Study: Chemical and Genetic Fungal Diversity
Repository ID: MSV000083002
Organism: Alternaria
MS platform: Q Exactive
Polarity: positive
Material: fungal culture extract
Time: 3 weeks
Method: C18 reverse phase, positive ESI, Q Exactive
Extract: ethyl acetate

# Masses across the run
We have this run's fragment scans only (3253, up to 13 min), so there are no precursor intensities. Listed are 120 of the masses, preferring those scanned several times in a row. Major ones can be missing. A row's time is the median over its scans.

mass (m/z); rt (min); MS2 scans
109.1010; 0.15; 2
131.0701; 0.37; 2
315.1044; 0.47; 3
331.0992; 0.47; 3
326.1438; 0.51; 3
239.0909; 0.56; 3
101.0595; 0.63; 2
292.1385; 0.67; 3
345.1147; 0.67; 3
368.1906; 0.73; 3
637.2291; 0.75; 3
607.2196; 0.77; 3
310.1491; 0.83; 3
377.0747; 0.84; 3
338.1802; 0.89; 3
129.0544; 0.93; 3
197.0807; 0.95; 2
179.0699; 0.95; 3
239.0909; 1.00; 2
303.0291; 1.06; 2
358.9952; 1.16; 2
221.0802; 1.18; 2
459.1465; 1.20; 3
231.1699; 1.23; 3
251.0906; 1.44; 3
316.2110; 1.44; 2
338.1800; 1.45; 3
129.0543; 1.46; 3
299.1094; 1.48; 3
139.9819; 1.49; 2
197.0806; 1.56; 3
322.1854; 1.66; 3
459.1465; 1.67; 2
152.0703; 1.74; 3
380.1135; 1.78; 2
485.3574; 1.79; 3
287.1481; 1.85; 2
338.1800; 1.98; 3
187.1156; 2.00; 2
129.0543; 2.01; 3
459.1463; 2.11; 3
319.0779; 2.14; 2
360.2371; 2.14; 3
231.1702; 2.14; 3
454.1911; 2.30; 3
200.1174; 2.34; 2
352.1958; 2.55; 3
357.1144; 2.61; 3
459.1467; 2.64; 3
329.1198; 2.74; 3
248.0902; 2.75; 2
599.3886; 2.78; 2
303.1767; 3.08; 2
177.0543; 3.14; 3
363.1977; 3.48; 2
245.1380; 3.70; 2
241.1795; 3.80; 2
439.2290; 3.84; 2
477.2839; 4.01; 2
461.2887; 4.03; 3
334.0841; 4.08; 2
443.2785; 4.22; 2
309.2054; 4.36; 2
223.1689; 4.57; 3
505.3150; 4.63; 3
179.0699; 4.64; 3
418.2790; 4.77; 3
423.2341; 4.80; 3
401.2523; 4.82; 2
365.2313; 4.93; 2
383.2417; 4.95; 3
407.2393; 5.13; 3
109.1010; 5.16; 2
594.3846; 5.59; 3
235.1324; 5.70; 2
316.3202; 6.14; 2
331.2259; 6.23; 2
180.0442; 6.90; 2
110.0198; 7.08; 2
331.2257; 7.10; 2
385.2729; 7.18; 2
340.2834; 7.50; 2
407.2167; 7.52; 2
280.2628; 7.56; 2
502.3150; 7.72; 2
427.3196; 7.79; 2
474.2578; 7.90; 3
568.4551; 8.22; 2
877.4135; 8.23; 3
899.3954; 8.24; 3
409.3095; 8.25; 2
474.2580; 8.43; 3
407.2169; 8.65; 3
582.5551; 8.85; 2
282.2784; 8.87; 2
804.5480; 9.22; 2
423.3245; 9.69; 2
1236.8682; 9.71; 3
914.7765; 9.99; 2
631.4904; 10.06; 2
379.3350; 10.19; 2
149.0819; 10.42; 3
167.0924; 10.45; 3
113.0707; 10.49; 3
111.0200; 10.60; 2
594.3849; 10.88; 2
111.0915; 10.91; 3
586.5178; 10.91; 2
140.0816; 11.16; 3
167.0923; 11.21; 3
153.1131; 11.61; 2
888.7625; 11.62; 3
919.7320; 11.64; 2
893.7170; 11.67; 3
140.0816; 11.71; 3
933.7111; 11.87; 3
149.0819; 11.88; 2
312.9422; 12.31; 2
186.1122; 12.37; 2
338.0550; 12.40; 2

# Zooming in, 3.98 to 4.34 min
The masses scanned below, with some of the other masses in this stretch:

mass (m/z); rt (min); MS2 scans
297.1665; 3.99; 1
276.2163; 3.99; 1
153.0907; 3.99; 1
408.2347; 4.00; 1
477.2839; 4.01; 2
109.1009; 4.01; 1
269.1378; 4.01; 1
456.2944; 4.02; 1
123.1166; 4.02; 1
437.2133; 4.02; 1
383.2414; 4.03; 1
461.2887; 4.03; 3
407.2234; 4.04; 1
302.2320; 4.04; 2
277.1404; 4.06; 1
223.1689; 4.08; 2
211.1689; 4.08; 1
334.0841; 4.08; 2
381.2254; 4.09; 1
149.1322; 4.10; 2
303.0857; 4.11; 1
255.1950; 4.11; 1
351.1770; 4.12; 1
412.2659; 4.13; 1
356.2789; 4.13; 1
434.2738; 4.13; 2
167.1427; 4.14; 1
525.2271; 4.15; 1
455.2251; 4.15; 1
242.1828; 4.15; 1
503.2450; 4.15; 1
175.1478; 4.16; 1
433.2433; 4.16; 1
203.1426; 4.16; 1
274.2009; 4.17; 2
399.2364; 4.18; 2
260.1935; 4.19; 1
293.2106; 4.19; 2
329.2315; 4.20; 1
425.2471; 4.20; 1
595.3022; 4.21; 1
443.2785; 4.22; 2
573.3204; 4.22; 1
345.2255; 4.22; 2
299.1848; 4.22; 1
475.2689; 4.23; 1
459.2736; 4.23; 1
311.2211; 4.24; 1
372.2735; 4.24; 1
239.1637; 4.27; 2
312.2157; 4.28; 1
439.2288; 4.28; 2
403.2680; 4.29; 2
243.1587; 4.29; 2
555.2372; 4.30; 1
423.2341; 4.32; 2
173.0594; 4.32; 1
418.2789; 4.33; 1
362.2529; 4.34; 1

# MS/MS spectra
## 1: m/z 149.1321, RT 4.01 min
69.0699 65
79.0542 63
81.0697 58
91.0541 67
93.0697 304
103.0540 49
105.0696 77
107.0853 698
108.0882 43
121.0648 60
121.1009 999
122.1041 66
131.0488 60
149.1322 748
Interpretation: The ion is C11H17+. Confidence 1.00.
Peak assignments: m/z 69.0699 C5H9+ (loss of C6H8) | m/z 79.0542 C6H7+ (loss of C5H10) | m/z 81.0697 C6H9+ (loss of C5H8) | m/z 91.0541 C7H7+ (loss of C4H10) | m/z 93.0697 C7H9+ (loss of C4H8) | m/z 105.0696 C8H9+ (loss of C3H8) | m/z 107.0853 C8H11+ (loss of C3H6) | m/z 149.1322 precursor

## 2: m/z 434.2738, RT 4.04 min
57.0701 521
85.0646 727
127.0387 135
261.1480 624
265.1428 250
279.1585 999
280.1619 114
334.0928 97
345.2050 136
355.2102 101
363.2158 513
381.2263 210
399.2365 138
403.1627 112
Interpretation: Tentative composition C21H40NO8+. This ion alone may not settle the call. Confidence 0.84.
Peak assignments: m/z 57.0701 C4H9+ | m/z 85.0646 C5H9O+ | m/z 127.0387 C6H7O3+ | m/z 345.2050 C21H29O4+ | m/z 355.2102 C19H31O6+ | m/z 363.2158 C21H31O5+ | m/z 381.2263 C21H33O6+ (loss of 2 H2O + NH3) | m/z 399.2365 C21H35O7+ (loss of H2O + NH3)

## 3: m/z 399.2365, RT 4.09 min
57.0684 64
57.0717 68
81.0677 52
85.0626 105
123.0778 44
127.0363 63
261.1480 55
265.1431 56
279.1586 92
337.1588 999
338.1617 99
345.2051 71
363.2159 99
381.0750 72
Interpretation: Likely formula C21H34O7 ([M+H]+, ion C21H35O7+). Some main peaks are unassigned, so the spectrum may be mixed.

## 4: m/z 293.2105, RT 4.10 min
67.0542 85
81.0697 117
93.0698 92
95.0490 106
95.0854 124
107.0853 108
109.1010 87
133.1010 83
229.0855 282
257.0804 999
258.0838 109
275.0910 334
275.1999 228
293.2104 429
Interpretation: The ion is C18H29O3+. Some main peaks are unassigned, so the spectrum may be mixed.

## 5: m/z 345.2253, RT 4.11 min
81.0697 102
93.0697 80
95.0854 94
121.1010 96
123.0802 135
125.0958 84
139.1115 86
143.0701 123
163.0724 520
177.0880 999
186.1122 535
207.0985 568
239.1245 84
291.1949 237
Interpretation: Tentative composition C18H33O6+. This scan alone may not settle the call. Some main peaks are unassigned, so the spectrum may be mixed.

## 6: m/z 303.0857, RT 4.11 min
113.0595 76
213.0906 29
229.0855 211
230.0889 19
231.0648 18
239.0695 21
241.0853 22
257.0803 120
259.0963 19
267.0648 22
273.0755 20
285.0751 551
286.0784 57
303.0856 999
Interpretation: Likely formula C16H14O6 ([M+H]+, ion C16H15O6+). Confidence 0.94.
Peak assignments: m/z 113.0595 C6H9O2+ | m/z 213.0906 C14H13O2+ (loss of C2H2O4) | m/z 229.0855 C14H13O3+ (loss of C2H2O3) | m/z 241.0853 C15H13O3+ (loss of CH2O3) | m/z 257.0803 C15H13O4+ (loss of CH2O2) | m/z 285.0751 C16H13O5+ (loss of H2O) | m/z 303.0856 precursor

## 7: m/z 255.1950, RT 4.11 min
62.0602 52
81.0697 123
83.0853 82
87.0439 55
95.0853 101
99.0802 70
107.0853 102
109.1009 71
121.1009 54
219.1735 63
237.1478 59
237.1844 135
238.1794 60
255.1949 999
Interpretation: The ion is C15H27O3+. Confidence 0.97.
Peak assignments: m/z 81.0697 C6H9+ | m/z 83.0853 C6H11+ | m/z 87.0439 C4H7O2+ | m/z 95.0853 C7H11+ | m/z 99.0802 C6H11O+ | m/z 107.0853 C8H11+ | m/z 109.1009 C8H13+ | m/z 219.1735 C15H23O+ (loss of 2 H2O) | m/z 237.1844 C15H25O2+ (loss of H2O) | m/z 255.1949 precursor
Candidates for C15H26O3 [M+H]+, with the chance of each: oxacyclohexadecane-2,6-dione, O=C1CCCCCCCCCCOC(=O)CCC1: 0.05 | 4-hydroxybut-2-enyl undec-10-enoate, C=CCCCCCCCCC(=O)OCC=CCO: 0.04 | Oxacyclohexadecane-2,13-dione, O=C1CCCCCCCCCCC(=O)OCCC1: 0.04 | not listed: 0.87

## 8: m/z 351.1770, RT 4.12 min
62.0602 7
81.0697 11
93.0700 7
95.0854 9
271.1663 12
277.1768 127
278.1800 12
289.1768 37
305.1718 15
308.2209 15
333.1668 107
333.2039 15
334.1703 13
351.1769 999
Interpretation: Likely formula C17H28O6 ([M+Na]+, ion C17H28NaO6+). Confidence 0.99.
Peak assignments: m/z 81.0697 C6H9+ | m/z 93.0700 C7H9+ | m/z 95.0854 C7H11+ | m/z 271.1663 C16H24NaO2+ (loss of CH4O4) | m/z 277.1768 C15H26NaO3+ (loss of C2H2O3) | m/z 289.1768 C16H26NaO3+ (loss of CH2O3) | m/z 305.1718 C16H26NaO4+ (loss of CH2O2) | m/z 333.1668 C17H26NaO5+ (loss of H2O) | m/z 351.1769 precursor

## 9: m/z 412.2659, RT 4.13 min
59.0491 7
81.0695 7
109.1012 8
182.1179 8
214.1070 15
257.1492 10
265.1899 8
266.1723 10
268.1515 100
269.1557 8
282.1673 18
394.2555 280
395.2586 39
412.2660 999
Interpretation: Tentative composition C20H39NNaO6+. This ion alone may not settle the call. Confidence 0.76.
Peak assignments: m/z 214.1070 C10H16NO4+ | m/z 268.1515 C12H23NNaO4+ | m/z 282.1673 C13H25NNaO4+ | m/z 394.2555 C20H37NNaO5+ (loss of H2O) | m/z 412.2660 precursor

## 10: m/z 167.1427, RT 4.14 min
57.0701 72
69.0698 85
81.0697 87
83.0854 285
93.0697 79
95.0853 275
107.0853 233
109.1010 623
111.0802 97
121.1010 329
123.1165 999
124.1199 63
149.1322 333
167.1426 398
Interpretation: The ion is C11H19O+. Confidence 1.00.
Peak assignments: m/z 57.0701 C4H9+ | m/z 69.0698 C5H9+ (loss of C6H10O) | m/z 81.0697 C6H9+ (loss of C5H10O) | m/z 83.0854 C6H11+ (loss of C5H8O) | m/z 93.0697 C7H9+ (loss of C4H10O) | m/z 95.0853 C7H11+ (loss of C4H8O) | m/z 107.0853 C8H11+ (loss of C3H8O) | m/z 109.1010 C8H13+ (loss of C3H6O) | m/z 111.0802 C7H11O+ (loss of C4H8) | m/z 123.1165 C9H15+ (loss of C2H4O) | m/z 149.1322 C11H17+ (loss of H2O) | m/z 167.1426 precursor

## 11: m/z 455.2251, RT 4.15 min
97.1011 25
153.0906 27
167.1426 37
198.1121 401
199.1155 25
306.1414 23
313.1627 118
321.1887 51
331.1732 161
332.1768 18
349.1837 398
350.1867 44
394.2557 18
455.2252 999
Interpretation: Likely formula C22H32N4O5 ([M+Na]+, ion C22H32N4NaO5+). Confidence 0.78.
Peak assignments: m/z 97.1011 C7H13+ | m/z 153.0906 C9H13O2+ | m/z 167.1426 C11H19O+ | m/z 198.1121 C10H16NO3+ | m/z 306.1414 C13H21N3NaO4+ | m/z 313.1627 C15H22N4NaO2+ | m/z 321.1887 C14H26N4NaO3+ | m/z 331.1732 C15H24N4NaO3+ | m/z 349.1837 C15H26N4NaO4+ | m/z 455.2252 precursor
Candidates for C22H32N4O5 [M+Na]+, with the chance of each: CC(C)CC1NC(=O)C(C)N(C)C(=O)CNC(=O)C(C(O)c2ccccc2)N(C)C1=O: 0.51 | not listed: 0.49

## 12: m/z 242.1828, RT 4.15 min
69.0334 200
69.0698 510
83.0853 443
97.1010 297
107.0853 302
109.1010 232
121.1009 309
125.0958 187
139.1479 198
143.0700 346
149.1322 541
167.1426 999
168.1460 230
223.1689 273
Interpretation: Unassigned.

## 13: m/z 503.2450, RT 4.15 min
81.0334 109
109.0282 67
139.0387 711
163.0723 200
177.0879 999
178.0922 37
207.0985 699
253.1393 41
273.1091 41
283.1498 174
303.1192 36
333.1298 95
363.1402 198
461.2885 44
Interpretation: By mass alone: 139.0387 C7H7O3+, 109.0282 C6H5O2+, 81.0334 C5H5O+.

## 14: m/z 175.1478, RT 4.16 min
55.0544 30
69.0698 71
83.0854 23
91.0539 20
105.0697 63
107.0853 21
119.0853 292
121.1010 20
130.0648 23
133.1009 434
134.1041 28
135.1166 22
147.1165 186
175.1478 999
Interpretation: The ion is C13H19+. Confidence 1.00.
Peak assignments: m/z 55.0544 C4H7+ | m/z 69.0698 C5H9+ | m/z 83.0854 C6H11+ (loss of C7H8) | m/z 91.0539 C7H7+ (loss of C6H12) | m/z 105.0697 C8H9+ (loss of C5H10) | m/z 107.0853 C8H11+ (loss of C5H8) | m/z 119.0853 C9H11+ (loss of C4H8) | m/z 133.1009 C10H13+ (loss of C3H6) | m/z 135.1166 C10H15+ (loss of C3H4) | m/z 147.1165 C11H15+ (loss of C2H4) | m/z 175.1478 precursor
Candidates for C13H20O [M+H-H2O]+, with the chance of each: 2,5,5-trimethyl-1,3,6,7-tetrahydronaphthalen-2-ol, CC1(O)CC=C2C(=CCCC2(C)C)C1: 0.12 | CC1=CC2=CC(O)CC(C)(C)C2CC1 (in silico): 0.03 | not listed: 0.85

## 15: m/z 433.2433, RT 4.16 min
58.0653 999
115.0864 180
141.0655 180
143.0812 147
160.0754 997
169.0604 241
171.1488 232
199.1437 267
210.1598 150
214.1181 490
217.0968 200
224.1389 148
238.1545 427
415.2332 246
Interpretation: Comes out with scan 11, and the two masses fit one molecule, C22H32N4O5, as [M+Na]+ there and [M+H]+ here. [M+H]+ of C22H32N4O5; a weak lead is CC(C)CC1NC(=O)C(C)N(C)C(=O)CNC(=O)C(C(O)c2ccccc2)N(C)C1=O or something close to it. Confidence 0.66. Class: Carboxylic acids and derivatives.
Peak assignments: m/z 58.0653 C3H8N+ | m/z 115.0864 C5H11N2O+ | m/z 141.0655 C6H9N2O2+ | m/z 143.0812 C6H11N2O2+ | m/z 160.0754 C10H10NO+ | m/z 169.0604 C7H9N2O3+ | m/z 171.1488 C9H19N2O+ | m/z 199.1437 C10H19N2O2+ | m/z 210.1598 C11H20N3O+ | m/z 214.1181 C9H16N3O3+ | m/z 217.0968 C12H13N2O2+ | m/z 224.1389 C11H18N3O2+ | m/z 238.1545 C12H20N3O2+ | m/z 415.2332 C22H31N4O4+ (loss of H2O)

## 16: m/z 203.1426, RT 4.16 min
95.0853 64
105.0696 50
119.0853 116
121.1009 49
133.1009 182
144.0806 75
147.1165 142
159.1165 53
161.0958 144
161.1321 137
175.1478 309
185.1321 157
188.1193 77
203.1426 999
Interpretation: The ion is C14H19O+. Confidence 1.00.
Peak assignments: m/z 95.0853 C7H11+ | m/z 105.0696 C8H9+ (loss of C6H10O) | m/z 119.0853 C9H11+ (loss of C5H8O) | m/z 133.1009 C10H13+ (loss of C4H6O) | m/z 147.1165 C11H15+ (loss of C3H4O) | m/z 159.1165 C12H15+ (loss of C2H4O) | m/z 161.0958 C11H13O+ (loss of C3H6) | m/z 161.1321 C12H17+ (loss of C2H2O) | m/z 175.1478 C13H19+ (loss of CO) | m/z 185.1321 C14H17+ (loss of H2O) | m/z 188.1193 C13H16O+• | m/z 203.1426 precursor

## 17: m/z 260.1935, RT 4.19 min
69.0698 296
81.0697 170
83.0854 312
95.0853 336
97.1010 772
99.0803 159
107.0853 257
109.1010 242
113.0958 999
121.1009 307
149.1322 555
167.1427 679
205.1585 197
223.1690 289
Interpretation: Not annotated.

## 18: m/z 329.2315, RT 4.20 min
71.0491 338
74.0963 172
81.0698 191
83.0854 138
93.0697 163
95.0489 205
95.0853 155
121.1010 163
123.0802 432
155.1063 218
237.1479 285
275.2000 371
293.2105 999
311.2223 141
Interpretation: Likely formula C18H32O5 ([M+H]+, ion C18H33O5+). Confidence 0.84.
Peak assignments: m/z 71.0491 C4H7O+ | m/z 81.0698 C6H9+ | m/z 83.0854 C6H11+ | m/z 93.0697 C7H9+ | m/z 95.0489 C6H7O+ | m/z 95.0853 C7H11+ | m/z 123.0802 C8H11O+ | m/z 155.1063 C9H15O2+ | m/z 275.2000 C18H27O2+ (loss of 3 H2O) | m/z 293.2105 C18H29O3+ (loss of 2 H2O)

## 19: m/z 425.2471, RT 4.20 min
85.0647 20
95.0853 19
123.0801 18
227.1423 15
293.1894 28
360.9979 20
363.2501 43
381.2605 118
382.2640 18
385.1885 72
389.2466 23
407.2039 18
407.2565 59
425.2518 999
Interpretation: By mass alone: 123.0801 C8H11O+, 95.0853 C7H11+, 85.0647 C5H9O+.

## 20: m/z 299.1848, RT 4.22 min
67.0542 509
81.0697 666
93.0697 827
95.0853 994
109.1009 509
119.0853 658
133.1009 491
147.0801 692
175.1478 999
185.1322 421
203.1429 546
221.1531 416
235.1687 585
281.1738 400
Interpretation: The ion is C16H27O5+. Confidence 1.00.
Peak assignments: m/z 67.0542 C5H7+ | m/z 81.0697 C6H9+ | m/z 93.0697 C7H9+ | m/z 95.0853 C7H11+ | m/z 109.1009 C8H13+ | m/z 119.0853 C9H11+ | m/z 133.1009 C10H13+ | m/z 147.0801 C10H11O+ | m/z 175.1478 C13H19+ | m/z 185.1322 C14H17+ | m/z 203.1429 C14H19O+ | m/z 221.1531 C14H21O2+ (loss of C2H6O3) | m/z 235.1687 C15H23O2+ (loss of CH2O2 + H2O) | m/z 281.1738 C16H25O4+ (loss of H2O)

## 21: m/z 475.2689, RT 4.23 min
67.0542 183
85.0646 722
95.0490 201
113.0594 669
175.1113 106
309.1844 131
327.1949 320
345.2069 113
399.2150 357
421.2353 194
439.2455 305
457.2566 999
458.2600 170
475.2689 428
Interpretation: The ion is C27H39O7+. Confidence 0.93.
Peak assignments: m/z 67.0542 C5H7+ | m/z 85.0646 C5H9O+ | m/z 95.0490 C6H7O+ | m/z 113.0594 C6H9O2+ | m/z 175.1113 C12H15O+ | m/z 309.1844 C21H25O2+ | m/z 327.1949 C21H27O3+ | m/z 399.2150 C24H31O5+ (loss of C3H8O2) | m/z 421.2353 C27H33O4+ (loss of 3 H2O) | m/z 439.2455 C27H35O5+ (loss of 2 H2O) | m/z 457.2566 C27H37O6+ (loss of H2O) | m/z 475.2689 precursor

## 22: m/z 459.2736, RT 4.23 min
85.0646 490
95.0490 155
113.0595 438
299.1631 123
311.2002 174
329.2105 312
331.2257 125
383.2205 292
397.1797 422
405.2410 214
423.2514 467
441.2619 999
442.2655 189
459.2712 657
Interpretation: The ion is C27H39O6+. Confidence 1.00.
Peak assignments: m/z 85.0646 C5H9O+ | m/z 95.0490 C6H7O+ | m/z 113.0595 C6H9O2+ | m/z 299.1631 C19H23O3+ | m/z 311.2002 C21H27O2+ | m/z 329.2105 C21H29O3+ | m/z 331.2257 C21H31O3+ | m/z 383.2205 C24H31O4+ (loss of C3H8O2) | m/z 405.2410 C27H33O3+ (loss of 3 H2O) | m/z 423.2514 C27H35O4+ (loss of 2 H2O) | m/z 441.2619 C27H37O5+ (loss of H2O) | m/z 459.2712 precursor

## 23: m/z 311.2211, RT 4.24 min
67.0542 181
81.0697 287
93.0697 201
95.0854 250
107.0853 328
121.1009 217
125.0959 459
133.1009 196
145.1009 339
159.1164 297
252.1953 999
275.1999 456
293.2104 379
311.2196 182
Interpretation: The ion is C18H31O4+. Confidence 0.99.
Peak assignments: m/z 67.0542 C5H7+ | m/z 81.0697 C6H9+ | m/z 93.0697 C7H9+ | m/z 95.0854 C7H11+ | m/z 107.0853 C8H11+ | m/z 125.0959 C8H13O+ | m/z 133.1009 C10H13+ | m/z 145.1009 C11H13+ | m/z 159.1164 C12H15+ | m/z 275.1999 C18H27O2+ (loss of 2 H2O) | m/z 293.2104 C18H29O3+ (loss of H2O) | m/z 311.2196 precursor

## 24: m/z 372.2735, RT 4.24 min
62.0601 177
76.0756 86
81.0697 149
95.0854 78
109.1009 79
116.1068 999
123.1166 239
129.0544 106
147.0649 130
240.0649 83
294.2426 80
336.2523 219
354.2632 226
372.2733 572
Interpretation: Likely formula C20H37NO5 ([M+H]+, ion C20H38NO5+). Confidence 0.85. Class: Fatty Acyls.
Peak assignments: m/z 62.0601 C2H8NO+ | m/z 76.0756 C3H10NO+ | m/z 81.0697 C6H9+ | m/z 95.0854 C7H11+ | m/z 109.1009 C8H13+ | m/z 116.1068 C6H14NO+ | m/z 123.1166 C9H15+ | m/z 129.0544 C6H9O3+ | m/z 147.0649 C6H11O4+ | m/z 294.2426 C18H32NO2+ (loss of C2H6O3) | m/z 336.2523 C20H34NO3+ (loss of 2 H2O) | m/z 354.2632 C20H36NO4+ (loss of H2O) | m/z 372.2733 precursor
Candidates for C20H37NO5 [M+H]+, with the chance of each: CCOC(=O)CCCCC(=O)OC1CC(C)(C)N(CCOC)C(C)(C)C1 (in silico): 0.13 | not listed: 0.87

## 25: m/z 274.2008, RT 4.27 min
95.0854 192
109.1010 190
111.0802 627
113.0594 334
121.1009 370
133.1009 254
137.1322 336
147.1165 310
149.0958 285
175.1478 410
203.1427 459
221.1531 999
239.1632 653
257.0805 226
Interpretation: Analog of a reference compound (NC(CCCCCC(=O)O)CCCCC(=O)O); mass difference +28.0313, +C2H4. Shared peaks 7, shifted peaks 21. So [M+H]+ of C14H27NO4. The scaffold is a hypothesis.
Peak assignments: m/z 95.0854 C7H11+ | m/z 109.1010 C8H13+ | m/z 111.0802 C7H11O+ | m/z 113.0594 C6H9O2+ | m/z 133.1009 C10H13+ | m/z 137.1322 C10H17+ | m/z 147.1165 C11H15+ | m/z 149.0958 C10H13O+ | m/z 175.1478 C13H19+ | m/z 203.1427 C14H19O+ | m/z 221.1531 C14H21O2+ (loss of 2 H2O + NH3) | m/z 239.1632 C14H23O3+ (loss of H2O + NH3)

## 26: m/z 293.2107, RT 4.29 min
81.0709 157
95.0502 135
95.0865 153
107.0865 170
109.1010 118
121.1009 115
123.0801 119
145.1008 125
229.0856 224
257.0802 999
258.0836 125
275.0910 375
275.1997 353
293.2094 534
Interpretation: The ion is C18H29O3+.

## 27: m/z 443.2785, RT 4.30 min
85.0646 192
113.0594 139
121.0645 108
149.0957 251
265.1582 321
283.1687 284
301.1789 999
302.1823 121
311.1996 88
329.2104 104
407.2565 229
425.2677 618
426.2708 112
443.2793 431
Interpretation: The ion is C27H39O5+. Confidence 1.00.
Peak assignments: m/z 85.0646 C5H9O+ | m/z 113.0594 C6H9O2+ | m/z 121.0645 C8H9O+ | m/z 149.0957 C10H13O+ | m/z 265.1582 C19H21O+ | m/z 283.1687 C19H23O2+ | m/z 301.1789 C19H25O3+ | m/z 311.1996 C21H27O2+ | m/z 329.2104 C21H29O3+ | m/z 407.2565 C27H35O3+ (loss of 2 H2O) | m/z 425.2677 C27H37O4+ (loss of H2O) | m/z 443.2793 precursor

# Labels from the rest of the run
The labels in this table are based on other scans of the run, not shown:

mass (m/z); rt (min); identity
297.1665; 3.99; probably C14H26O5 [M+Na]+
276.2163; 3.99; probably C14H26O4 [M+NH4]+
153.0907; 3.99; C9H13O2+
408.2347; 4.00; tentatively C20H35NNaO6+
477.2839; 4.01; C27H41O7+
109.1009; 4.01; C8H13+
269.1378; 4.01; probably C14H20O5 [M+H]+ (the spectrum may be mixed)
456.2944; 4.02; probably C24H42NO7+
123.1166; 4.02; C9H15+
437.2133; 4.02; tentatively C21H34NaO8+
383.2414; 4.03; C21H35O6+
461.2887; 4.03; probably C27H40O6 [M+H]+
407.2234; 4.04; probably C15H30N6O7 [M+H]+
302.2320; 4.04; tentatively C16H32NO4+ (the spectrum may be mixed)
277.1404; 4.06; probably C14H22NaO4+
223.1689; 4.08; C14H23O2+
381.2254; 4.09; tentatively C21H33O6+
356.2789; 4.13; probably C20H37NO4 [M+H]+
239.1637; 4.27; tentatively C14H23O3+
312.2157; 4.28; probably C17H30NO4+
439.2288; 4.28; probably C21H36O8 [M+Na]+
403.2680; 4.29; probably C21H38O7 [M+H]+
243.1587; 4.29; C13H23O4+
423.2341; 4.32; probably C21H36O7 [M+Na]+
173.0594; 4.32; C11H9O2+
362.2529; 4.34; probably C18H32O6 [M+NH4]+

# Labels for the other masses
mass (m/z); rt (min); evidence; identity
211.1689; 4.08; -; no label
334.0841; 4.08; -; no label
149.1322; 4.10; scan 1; C11H17+
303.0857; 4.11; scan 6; probably C16H14O6 [M+H]+
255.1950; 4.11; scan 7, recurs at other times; C15H27O3+ (perhaps background, or a peak's tail)
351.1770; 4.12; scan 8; probably C17H28O6 [M+Na]+
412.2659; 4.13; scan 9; tentatively C20H39NNaO6+
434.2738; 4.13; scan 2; tentatively C21H40NO8+
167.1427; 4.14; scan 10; C11H19O+
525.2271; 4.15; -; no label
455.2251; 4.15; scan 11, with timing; probably [M+Na]+ of the molecule that gives 433.2433 (C22H32N4O5)
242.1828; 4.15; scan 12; no label
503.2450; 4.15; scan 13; no label
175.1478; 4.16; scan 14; C13H19+
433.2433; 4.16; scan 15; tentatively CC(C)CC1NC(=O)C(C)N(C)C(=O)CNC(=O)C(C(O)c2ccccc2)N(C)C1=O or an isomer, C22H32N4O5 [M+H]+
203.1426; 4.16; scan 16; C14H19O+
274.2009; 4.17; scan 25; probably C14H27NO4 [M+H]+
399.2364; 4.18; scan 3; probably C21H34O7 [M+H]+ (the spectrum may be mixed)
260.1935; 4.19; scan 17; no label
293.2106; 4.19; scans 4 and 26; probably C18H29O3+ (the spectrum may be mixed)
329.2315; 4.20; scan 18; probably C18H32O5 [M+H]+
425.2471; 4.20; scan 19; no label
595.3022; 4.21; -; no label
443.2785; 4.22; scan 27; C27H39O5+
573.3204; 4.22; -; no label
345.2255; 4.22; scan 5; tentatively C18H33O6+ (the spectrum may be mixed)
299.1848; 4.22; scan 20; C16H27O5+
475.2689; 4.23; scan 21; C27H39O7+
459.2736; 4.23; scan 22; C27H39O6+
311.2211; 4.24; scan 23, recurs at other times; C18H31O4+ (perhaps background, or a peak's tail)
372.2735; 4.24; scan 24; probably C20H37NO5 [M+H]+
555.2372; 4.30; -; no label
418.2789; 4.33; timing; probably [M+NH4]+ of the molecule that gives 423.2341 (C21H36O7)

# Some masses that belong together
- At 4.16 min, 2 masses probably come from one molecule, tentatively CC(C)CC1NC(=O)C(C)N(C)C(=O)CNC(=O)C(C(O)c2ccccc2)N(C)C1=O or an isomer (C22H32N4O5): 433.2433 [M+H]+ and 455.2251 [M+Na]+.
- At 4.32 min, 2 masses probably come from one molecule, C21H36O7: 423.2341 [M+Na]+ and 418.2789 [M+NH4]+.